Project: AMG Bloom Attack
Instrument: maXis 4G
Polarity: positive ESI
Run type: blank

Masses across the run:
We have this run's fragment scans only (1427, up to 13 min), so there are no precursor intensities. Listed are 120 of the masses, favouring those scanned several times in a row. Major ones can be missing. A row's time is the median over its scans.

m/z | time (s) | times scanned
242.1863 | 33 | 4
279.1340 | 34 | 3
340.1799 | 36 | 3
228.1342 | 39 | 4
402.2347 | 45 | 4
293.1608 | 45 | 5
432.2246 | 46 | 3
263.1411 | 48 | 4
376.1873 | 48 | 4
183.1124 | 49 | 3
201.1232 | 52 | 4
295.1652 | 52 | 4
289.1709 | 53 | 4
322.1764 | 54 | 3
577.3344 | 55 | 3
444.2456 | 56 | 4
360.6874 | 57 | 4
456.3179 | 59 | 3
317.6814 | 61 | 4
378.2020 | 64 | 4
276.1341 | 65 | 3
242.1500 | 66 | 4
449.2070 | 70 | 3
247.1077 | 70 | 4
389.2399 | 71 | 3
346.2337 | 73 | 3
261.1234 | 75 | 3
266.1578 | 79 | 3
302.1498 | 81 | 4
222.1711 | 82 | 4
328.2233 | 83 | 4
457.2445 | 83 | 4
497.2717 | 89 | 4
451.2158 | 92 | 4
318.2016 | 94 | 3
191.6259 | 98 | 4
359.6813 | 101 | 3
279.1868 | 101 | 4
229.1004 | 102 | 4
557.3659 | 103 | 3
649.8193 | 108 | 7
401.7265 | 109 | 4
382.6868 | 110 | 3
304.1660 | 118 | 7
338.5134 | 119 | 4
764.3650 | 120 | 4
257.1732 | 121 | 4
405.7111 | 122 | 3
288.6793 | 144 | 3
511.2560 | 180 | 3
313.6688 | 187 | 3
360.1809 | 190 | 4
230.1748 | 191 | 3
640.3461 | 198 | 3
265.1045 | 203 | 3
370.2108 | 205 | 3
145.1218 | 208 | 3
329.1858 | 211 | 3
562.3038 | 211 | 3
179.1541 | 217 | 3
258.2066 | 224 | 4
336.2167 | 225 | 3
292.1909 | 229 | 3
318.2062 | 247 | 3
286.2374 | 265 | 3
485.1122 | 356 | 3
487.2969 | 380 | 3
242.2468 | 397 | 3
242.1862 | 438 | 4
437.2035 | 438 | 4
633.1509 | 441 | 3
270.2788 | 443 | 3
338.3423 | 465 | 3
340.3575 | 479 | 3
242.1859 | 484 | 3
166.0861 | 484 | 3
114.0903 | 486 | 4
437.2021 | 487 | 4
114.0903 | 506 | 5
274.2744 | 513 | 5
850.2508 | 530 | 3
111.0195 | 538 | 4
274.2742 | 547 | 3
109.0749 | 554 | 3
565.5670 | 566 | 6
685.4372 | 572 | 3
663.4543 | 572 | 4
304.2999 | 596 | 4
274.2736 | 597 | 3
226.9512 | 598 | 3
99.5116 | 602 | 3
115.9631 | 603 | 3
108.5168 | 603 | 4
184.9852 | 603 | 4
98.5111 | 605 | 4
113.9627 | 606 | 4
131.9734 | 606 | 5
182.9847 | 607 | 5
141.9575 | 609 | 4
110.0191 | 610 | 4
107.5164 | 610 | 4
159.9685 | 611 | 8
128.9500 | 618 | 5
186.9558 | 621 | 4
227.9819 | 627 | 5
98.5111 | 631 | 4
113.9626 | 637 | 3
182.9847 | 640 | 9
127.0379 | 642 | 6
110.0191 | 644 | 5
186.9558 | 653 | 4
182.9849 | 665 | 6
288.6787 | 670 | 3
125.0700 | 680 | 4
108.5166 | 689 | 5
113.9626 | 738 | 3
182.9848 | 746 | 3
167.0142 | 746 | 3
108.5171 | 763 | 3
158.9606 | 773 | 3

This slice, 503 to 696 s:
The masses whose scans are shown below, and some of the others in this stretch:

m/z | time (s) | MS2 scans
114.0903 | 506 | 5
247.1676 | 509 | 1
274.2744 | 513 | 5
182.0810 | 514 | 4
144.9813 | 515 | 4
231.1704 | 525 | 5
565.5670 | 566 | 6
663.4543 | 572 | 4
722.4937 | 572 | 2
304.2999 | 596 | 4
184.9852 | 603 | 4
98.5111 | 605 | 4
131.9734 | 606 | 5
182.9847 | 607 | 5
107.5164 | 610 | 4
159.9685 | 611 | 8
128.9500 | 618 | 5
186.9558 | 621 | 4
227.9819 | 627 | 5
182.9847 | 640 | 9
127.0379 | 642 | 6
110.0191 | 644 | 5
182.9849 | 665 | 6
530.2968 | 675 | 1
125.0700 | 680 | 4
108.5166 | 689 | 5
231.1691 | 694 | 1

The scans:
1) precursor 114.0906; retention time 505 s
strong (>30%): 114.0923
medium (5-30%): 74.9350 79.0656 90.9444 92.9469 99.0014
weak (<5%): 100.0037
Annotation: Tentative composition C6H12NO+.

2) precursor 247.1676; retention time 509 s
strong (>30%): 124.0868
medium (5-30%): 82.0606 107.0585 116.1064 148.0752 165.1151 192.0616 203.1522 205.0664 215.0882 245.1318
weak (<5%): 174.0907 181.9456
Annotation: The ion is C12H19N6+. A better scan would help confirm this. (p = 0.97).
Peak formulas, by exact mass:
  124.0868: C6H10N3+

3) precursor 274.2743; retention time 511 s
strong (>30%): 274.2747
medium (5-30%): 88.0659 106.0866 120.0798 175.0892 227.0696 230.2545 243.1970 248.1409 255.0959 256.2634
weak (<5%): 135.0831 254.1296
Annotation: The ion is C16H36NO2+.

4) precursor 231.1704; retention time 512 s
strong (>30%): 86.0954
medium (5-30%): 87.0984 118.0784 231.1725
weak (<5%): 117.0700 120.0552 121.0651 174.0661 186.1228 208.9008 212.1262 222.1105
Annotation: Tentatively H-Ile-Val-OH, CCC(C)C(N)C(=O)NC(C(=O)O)C(C)C or a related isomer (C11H22N2O3, [M+H]+). A better scan would help confirm this. (p = 0.54).
Chance of each structure for C11H22N2O3 [M+H]+:
  0.47 H-Ile-Val-OH, CCC(C)C(N)C(=O)NC(C(=O)O)C(C)C
  0.06 Leucylvaline, CC(C)CC(N)C(=O)NC(C(=O)O)C(C)C
  0.47 not listed
Peak formulas, by exact mass:
  86.0954: C5H12N+

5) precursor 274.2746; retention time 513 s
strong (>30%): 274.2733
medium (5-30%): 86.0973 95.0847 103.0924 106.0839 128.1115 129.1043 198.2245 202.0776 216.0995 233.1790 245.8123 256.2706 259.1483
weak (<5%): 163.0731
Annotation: Tentative composition C16H36NO2+. A better scan would help confirm this.

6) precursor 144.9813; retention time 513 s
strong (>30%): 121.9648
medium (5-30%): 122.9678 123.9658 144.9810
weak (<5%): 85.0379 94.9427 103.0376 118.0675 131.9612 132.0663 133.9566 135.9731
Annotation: Reads as inorganic or metal-containing ion. (p = 0.80)

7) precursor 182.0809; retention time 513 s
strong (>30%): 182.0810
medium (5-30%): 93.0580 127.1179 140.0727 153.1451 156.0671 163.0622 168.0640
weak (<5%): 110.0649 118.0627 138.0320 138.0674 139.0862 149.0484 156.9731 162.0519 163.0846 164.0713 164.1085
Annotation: Likely formula C9H11NO3 ([M+H]+, ion C9H12NO3+).

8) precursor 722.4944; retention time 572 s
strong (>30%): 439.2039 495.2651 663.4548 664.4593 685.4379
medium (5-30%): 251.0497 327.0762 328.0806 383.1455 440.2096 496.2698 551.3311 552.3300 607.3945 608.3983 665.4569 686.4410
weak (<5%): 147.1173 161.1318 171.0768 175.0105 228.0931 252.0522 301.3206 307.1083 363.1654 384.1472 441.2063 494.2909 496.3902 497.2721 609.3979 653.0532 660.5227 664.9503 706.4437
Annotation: Tentative composition C44H69NO5P+.

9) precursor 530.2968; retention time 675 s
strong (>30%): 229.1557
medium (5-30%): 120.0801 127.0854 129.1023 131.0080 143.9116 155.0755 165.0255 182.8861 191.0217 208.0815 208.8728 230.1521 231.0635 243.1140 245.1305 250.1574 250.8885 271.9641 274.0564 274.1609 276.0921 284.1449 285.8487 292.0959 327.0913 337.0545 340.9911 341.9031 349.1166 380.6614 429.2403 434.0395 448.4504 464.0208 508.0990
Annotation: Tentative composition C27H40N5O6+. (p = 0.58).
Chance of each structure for C27H39N5O6 [M+H]+:
  0.29 CCC(C)C(NC(=O)C1CCCN1C(=O)C(Cc1ccccc1)NC(=O)C1CCCN1C(=O)CN)C(=O)O
  0.05 CC(C)CC(NC(=O)C1CCCN1C(=O)C(Cc1ccccc1)NC(=O)C1CCCN1C(=O)CN)C(=O)O
  0.66 not listed
Peak formulas, by exact mass:
  276.0921: C8H14N5O6+
  274.0564: C11H8N5O4+
  250.1574: C18H20N+
  245.1305: C19H17+
  231.0635: C13H11O4+
  230.1521: C15H20NO+
  229.1557: C14H19N3+•
  131.0080: C3H3N2O4+
  129.1023: C6H13N2O+
  127.0854: C6H11N2O+
  120.0801: C8H10N+

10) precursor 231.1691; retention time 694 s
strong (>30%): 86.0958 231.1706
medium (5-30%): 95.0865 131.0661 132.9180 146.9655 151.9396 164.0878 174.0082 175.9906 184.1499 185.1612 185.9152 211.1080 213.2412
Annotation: Likely formula C11H22N2O3 ([M+H]+, ion C11H23N2O3+). A better scan would help confirm this. (p = 0.72).
Chance of each structure for C11H22N2O3 [M+H]+:
  0.12 Leucylvaline, CC(C)CC(N)C(=O)NC(C(=O)O)C(C)C
  0.03 H-Ile-Val-OH, CCC(C)C(N)C(=O)NC(C(=O)O)C(C)C
  0.85 not listed
Peak formulas, by exact mass:
  231.1706: C11H23N2O3+ (precursor)
  86.0958: C5H12N+

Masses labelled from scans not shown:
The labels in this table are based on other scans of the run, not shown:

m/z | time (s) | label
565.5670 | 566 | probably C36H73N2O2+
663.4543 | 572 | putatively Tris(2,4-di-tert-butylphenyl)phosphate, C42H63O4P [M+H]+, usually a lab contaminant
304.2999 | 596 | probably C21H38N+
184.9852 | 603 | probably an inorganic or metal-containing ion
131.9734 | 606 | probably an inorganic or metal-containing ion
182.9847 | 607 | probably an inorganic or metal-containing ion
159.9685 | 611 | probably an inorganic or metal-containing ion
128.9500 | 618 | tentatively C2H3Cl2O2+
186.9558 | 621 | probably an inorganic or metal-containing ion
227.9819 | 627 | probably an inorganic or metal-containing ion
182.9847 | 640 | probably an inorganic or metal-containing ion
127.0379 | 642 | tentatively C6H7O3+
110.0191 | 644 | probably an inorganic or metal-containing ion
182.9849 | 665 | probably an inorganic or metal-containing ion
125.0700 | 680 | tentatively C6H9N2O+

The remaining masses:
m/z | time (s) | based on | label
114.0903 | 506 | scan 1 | tentatively C6H12NO+
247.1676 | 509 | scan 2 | probably C12H19N6+
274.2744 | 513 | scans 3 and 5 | probably C16H36NO2+
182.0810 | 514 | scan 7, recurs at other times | probably C9H11NO3 [M+H]+ (perhaps background, or a peak's tail)
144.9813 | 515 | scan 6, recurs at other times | probably an inorganic or metal-containing ion (perhaps background, or a peak's tail)
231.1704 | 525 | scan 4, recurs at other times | tentatively H-Ile-Val-OH or an isomer, C11H22N2O3 [M+H]+ (perhaps background, or a peak's tail)
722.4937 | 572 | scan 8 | tentatively C44H69NO5P+
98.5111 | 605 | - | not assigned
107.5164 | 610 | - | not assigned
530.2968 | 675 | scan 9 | tentatively C27H40N5O6+
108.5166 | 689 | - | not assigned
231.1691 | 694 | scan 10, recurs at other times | probably C11H22N2O3 [M+H]+ (perhaps background, or a peak's tail)